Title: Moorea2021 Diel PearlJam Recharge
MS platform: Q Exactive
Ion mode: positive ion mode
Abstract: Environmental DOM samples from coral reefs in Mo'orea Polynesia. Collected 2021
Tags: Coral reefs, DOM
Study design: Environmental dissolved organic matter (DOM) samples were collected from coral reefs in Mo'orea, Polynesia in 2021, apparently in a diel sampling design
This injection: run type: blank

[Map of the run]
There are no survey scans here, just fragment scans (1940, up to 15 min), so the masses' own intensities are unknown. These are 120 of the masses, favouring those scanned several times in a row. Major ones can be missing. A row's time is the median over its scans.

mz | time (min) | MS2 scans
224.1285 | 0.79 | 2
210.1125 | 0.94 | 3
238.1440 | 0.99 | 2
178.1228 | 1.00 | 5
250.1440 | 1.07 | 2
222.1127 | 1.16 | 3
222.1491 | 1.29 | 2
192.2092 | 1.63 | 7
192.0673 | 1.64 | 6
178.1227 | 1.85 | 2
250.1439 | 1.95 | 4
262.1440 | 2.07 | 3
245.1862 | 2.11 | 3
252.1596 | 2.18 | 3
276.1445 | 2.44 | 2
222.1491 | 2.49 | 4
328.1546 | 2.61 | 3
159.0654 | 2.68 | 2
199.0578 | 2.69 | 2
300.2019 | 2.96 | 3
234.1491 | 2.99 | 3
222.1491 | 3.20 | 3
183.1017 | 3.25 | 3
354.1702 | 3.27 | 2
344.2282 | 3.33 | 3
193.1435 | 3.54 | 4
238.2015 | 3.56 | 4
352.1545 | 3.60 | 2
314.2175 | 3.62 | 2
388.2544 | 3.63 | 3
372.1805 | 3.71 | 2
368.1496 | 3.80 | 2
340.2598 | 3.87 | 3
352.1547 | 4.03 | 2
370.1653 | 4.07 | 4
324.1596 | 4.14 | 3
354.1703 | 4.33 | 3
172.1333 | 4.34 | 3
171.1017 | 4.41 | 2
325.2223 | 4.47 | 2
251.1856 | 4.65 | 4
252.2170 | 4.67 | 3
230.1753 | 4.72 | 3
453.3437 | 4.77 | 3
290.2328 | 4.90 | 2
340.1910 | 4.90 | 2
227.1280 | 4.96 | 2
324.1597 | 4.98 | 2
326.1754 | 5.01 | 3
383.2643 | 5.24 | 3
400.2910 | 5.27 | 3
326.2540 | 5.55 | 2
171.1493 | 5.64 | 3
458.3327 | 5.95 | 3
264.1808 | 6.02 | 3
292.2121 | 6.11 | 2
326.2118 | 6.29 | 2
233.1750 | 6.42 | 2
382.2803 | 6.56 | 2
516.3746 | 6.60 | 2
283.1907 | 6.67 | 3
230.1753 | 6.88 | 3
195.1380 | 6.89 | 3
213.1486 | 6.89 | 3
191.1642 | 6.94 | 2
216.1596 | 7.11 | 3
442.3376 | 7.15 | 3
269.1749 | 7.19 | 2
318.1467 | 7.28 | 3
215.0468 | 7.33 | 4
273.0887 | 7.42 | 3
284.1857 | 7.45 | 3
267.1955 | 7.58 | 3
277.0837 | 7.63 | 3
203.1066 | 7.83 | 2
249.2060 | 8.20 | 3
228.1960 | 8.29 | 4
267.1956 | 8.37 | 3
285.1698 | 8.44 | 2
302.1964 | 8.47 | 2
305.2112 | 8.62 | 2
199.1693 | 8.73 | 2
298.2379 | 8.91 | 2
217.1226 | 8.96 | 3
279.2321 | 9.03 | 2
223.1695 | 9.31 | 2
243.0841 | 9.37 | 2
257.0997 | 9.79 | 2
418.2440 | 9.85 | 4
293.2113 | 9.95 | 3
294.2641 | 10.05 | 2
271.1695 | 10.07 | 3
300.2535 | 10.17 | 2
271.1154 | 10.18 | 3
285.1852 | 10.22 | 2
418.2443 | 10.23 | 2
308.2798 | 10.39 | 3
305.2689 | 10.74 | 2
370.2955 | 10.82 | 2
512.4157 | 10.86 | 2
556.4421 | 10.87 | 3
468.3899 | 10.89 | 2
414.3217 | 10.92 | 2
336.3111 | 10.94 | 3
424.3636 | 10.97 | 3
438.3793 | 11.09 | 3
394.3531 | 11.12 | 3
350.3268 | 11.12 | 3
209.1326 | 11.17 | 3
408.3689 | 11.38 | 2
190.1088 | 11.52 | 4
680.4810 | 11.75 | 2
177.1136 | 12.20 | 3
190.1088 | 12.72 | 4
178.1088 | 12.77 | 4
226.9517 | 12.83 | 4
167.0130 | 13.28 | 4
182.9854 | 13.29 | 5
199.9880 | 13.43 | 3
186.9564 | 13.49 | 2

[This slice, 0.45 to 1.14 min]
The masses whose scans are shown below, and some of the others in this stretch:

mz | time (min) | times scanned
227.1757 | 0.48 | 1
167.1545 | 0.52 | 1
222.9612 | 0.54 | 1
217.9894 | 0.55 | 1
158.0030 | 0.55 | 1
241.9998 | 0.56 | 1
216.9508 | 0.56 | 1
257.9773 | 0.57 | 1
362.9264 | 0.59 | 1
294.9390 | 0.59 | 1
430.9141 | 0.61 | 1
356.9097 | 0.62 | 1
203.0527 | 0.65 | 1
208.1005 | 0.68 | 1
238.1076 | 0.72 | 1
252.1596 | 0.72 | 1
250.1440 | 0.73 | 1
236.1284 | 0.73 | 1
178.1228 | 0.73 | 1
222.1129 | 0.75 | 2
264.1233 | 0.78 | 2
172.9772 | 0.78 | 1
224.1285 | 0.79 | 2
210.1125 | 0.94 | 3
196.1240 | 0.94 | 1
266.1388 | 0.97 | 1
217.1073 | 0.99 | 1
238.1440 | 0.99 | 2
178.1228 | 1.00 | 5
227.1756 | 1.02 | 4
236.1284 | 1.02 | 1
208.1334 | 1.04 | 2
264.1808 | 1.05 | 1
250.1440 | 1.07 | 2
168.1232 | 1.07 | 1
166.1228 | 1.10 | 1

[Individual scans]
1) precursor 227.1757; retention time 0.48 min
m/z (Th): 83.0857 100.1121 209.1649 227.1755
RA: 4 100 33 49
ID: Ion formula C12H23N2O2+; adduct and structure open.
Fragment ions: 227.1755 = C12H23N2O2+ precursor; 209.1649 = C12H21N2O+ loss of H2O; 100.1121 = C6H14N+; 83.0857 = C6H11+

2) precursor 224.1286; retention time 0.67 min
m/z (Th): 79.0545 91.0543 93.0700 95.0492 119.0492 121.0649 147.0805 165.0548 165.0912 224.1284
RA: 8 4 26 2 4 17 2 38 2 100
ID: Ion formula C12H18NO3+; adduct and structure open.
Fragment ions: 224.1284 = C12H18NO3+ precursor; 165.0912 = C10H13O2+ loss of C2H5NO; 165.0548 = C9H9O3+ loss of C3H9N; 147.0805 = C10H11O+ loss of C2H7NO2; 121.0649 = C8H9O+; 119.0492 = C8H7O+; 95.0492 = C6H7O+; 93.0700 = C7H9+; 91.0543 = C7H7+; 79.0545 = C6H7+
Structure candidates for C12H18NO3 [M]+, most likely first: tyrosine betaine, C[N+](C)(C)C(Cc1ccc(O)cc1)C(=O)O 10%; C[N+](C)(C)CC(OC(=O)O)c1ccccc1 (in silico) 5%; not listed 85%

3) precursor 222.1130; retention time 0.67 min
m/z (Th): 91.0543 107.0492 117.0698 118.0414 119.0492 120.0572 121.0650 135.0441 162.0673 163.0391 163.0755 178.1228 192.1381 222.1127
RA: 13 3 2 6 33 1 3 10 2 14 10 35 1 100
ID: Ion formula C12H16NO3+; adduct and structure open.
Fragment ions: 222.1127 = C12H16NO3+ precursor; 178.1228 = C11H16NO+ loss of CO2; 163.0755 = C10H11O2+ loss of C2H5NO; 163.0391 = C9H7O3+ loss of C3H9N; 135.0441 = C8H7O2+ loss of C4H9NO; 121.0650 = C8H9O+; 119.0492 = C8H7O+; 118.0414 = C8H6O+•; 117.0698 = C9H9+; 107.0492 = C7H7O+; 91.0543 = C7H7+

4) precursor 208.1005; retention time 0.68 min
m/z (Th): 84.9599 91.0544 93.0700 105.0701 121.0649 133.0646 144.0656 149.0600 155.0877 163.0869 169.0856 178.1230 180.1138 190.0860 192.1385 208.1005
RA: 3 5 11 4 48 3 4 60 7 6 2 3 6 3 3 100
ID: No confident match or formula.

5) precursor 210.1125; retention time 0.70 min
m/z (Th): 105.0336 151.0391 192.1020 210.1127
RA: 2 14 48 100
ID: Ion formula C11H16NO3+; adduct and structure open.
Fragment ions: 210.1127 = C11H16NO3+ precursor; 192.1020 = C11H14NO2+ loss of H2O; 151.0391 = C8H7O3+ loss of C3H9N; 105.0336 = C7H5O+

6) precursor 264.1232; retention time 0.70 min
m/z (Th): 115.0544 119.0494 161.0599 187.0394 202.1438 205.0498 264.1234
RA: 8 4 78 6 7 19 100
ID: Ion formula C14H18NO4+; adduct and structure open.
Fragment ions: 264.1234 = C14H18NO4+ precursor; 205.0498 = C11H9O4+ loss of C3H9N; 187.0394 = C11H7O3+; 161.0599 = C10H9O2+; 119.0494 = C8H7O+; 115.0544 = C9H7+

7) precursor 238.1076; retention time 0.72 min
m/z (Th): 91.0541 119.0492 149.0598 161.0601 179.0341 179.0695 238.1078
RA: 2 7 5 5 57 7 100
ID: Ion formula C12H16NO4+; adduct and structure open.
Fragment ions: 238.1078 = C12H16NO4+ precursor; 179.0695 = C10H11O3+ loss of C2H5NO; 179.0341 = C9H7O4+ loss of C3H9N; 161.0601 = C10H9O2+ loss of C2H7NO2; 149.0598 = C9H9O2+ loss of C3H7NO2; 119.0492 = C8H7O+; 91.0541 = C7H7+

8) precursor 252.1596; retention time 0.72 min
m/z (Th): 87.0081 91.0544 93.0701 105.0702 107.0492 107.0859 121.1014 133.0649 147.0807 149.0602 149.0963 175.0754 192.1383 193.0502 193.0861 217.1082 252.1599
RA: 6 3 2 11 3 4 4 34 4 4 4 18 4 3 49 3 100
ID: Ion formula C14H22NO3+; adduct and structure open.
Fragment ions: 252.1599 = C14H22NO3+ precursor; 193.0861 = C11H13O3+ loss of C3H9N; 192.1383 = C12H18NO+ loss of C2H4O2; 175.0754 = C11H11O2+; 149.0963 = C10H13O+; 149.0602 = C9H9O2+; 147.0807 = C10H11O+; 133.0649 = C9H9O+; 121.1014 = C9H13+; 107.0859 = C8H11+; 107.0492 = C7H7O+; 105.0702 = C8H9+; 93.0701 = C7H9+; 91.0544 = C7H7+; 87.0081 = C3H3O3+

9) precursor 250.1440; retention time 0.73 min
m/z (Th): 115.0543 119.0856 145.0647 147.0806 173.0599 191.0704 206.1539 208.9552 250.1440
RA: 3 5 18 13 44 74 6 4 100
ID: Ion formula C14H20NO3+; adduct and structure open.
Fragment ions: 250.1440 = C14H20NO3+ precursor; 206.1539 = C13H20NO+ loss of CO2; 191.0704 = C11H11O3+ loss of C3H9N; 173.0599 = C11H9O2+; 147.0806 = C10H11O+; 145.0647 = C10H9O+; 119.0856 = C9H11+; 115.0543 = C9H7+

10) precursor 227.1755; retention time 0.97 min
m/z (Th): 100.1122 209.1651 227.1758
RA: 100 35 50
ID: Ion formula C12H23N2O2+; adduct and structure open.
Fragment ions: 227.1758 = C12H23N2O2+ precursor; 209.1651 = C12H21N2O+ loss of H2O; 100.1122 = C6H14N+

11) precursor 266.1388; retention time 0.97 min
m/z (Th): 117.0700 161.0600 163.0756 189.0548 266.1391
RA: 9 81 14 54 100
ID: Ion formula C14H20NO4+; adduct and structure open.
Fragment ions: 266.1391 = C14H20NO4+ precursor; 189.0548 = C11H9O3+; 163.0756 = C10H11O2+; 161.0600 = C10H9O2+; 117.0700 = C9H9+

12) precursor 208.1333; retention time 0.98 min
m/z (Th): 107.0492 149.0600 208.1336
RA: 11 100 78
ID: Ion formula C12H18NO2+; adduct and structure open.
Fragment ions: 208.1336 = C12H18NO2+ precursor; 149.0600 = C9H9O2+ loss of C3H9N; 107.0492 = C7H7O+

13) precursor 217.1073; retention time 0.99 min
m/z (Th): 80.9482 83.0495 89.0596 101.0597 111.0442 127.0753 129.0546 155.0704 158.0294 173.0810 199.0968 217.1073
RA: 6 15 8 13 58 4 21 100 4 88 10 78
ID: Ion formula C10H17O5+; adduct and structure open.
Fragment ions: 217.1073 = C10H17O5+ precursor; 199.0968 = C10H15O4+ loss of H2O; 173.0810 = C8H13O4+ loss of C2H4O; 155.0704 = C8H11O3+ loss of C2H6O2; 129.0546 = C6H9O3+ loss of C4H8O2; 127.0753 = C7H11O2+ loss of C3H6O3; 111.0442 = C6H7O2+; 101.0597 = C5H9O2+; 89.0596 = C4H9O2+; 83.0495 = C5H7O+

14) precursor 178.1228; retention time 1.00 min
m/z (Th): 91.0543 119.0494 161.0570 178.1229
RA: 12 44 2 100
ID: Ion formula C11H16NO+; adduct and structure open.
Fragment ions: 178.1229 = C11H16NO+ precursor; 119.0494 = C8H7O+ loss of C3H9N; 91.0543 = C7H7+ loss of C4H9NO
Structure candidates for C11H16NO [M]+, most likely first: trimethyl(phenacyl)azanium, C[N+](C)(C)CC(=O)c1ccccc1 31%; not listed 69%

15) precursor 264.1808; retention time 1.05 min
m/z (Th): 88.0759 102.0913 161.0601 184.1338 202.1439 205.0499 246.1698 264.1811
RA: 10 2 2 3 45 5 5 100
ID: Ion formula C12H26NO5+; adduct and structure open.
Fragment ions: 264.1811 = C12H26NO5+ precursor; 246.1698 = C12H24NO4+ loss of H2O; 202.1439 = C10H20NO3+ loss of C2H6O2; 184.1338 = C10H18NO2+; 102.0913 = C5H12NO+; 88.0759 = C4H10NO+

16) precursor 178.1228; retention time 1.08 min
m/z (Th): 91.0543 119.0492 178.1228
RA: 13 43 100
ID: Ion formula C11H16NO+; adduct and structure open.
Fragment ions: 178.1228 = C11H16NO+ precursor; 119.0492 = C8H7O+ loss of C3H9N; 91.0543 = C7H7+ loss of C4H9NO
Structure candidates for C11H16NO [M]+, most likely first: trimethyl(phenacyl)azanium, C[N+](C)(C)CC(=O)c1ccccc1 28%; (2-formylphenyl)methyl-trimethylazanium, C[N+](C)(C)Cc1ccccc1C=O 18%; [(E)-2-(4-hydroxyphenyl)ethenyl]-trimethylazanium, C[N+](C)(C)C=Cc1ccc(O)cc1 13%; trimethyl-(4-methylbenzoyl)azanium, Cc1ccc(C(=O)[N+](C)(C)C)cc1 5%; not listed 36%

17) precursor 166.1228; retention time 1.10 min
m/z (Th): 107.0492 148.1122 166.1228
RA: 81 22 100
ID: Ion formula C10H16NO+; adduct and structure open.
Fragment ions: 166.1228 = C10H16NO+ precursor; 148.1122 = C10H14N+ loss of H2O; 107.0492 = C7H7O+ loss of C3H9N

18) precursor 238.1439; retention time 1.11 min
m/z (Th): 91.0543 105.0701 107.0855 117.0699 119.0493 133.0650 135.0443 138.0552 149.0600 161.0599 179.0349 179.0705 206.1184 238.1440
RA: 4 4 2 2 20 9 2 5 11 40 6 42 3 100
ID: Ion formula C13H20NO3+; adduct and structure open.
Fragment ions: 238.1440 = C13H20NO3+ precursor; 206.1184 = C12H16NO2+ loss of CH4O; 179.0705 = C10H11O3+ loss of C3H9N; 161.0599 = C10H9O2+; 149.0600 = C9H9O2+ loss of C4H11NO; 138.0552 = C7H8NO2+; 135.0443 = C8H7O2+; 133.0650 = C9H9O+; 119.0493 = C8H7O+; 117.0699 = C9H9+; 107.0855 = C8H11+; 105.0701 = C8H9+; 91.0543 = C7H7+

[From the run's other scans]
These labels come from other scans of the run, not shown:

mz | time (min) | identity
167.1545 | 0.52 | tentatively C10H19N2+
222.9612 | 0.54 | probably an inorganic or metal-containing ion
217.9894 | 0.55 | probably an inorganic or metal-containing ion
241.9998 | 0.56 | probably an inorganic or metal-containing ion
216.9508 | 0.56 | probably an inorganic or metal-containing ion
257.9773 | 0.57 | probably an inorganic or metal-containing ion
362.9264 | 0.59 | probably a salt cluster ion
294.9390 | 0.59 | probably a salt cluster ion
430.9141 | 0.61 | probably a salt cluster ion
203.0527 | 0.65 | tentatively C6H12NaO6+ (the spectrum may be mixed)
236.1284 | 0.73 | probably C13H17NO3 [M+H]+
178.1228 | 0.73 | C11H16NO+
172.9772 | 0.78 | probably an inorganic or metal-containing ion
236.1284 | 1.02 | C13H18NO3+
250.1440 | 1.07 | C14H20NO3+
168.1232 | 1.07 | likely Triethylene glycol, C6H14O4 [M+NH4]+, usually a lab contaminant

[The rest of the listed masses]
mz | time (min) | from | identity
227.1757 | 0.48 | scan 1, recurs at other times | C12H23N2O2+ (perhaps background, or a peak's tail)
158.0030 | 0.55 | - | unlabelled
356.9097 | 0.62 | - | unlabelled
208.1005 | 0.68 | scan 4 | unlabelled
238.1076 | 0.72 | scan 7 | C12H16NO4+
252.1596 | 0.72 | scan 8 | C14H22NO3+
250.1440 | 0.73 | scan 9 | C14H20NO3+
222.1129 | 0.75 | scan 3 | C12H16NO3+
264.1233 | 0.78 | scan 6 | C14H18NO4+
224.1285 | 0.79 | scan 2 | C12H18NO3+
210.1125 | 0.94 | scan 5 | C11H16NO3+
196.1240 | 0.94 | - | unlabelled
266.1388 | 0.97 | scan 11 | C14H20NO4+
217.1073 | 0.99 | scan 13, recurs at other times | C10H17O5+ (perhaps background, or a peak's tail)
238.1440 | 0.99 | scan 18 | C13H20NO3+
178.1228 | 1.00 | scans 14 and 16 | C11H16NO+
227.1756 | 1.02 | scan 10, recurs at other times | C12H23N2O2+ (perhaps background, or a peak's tail)
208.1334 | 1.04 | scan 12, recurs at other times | C12H18NO2+ (perhaps background, or a peak's tail)
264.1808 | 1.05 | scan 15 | C12H26NO5+
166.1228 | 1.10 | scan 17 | C10H16NO+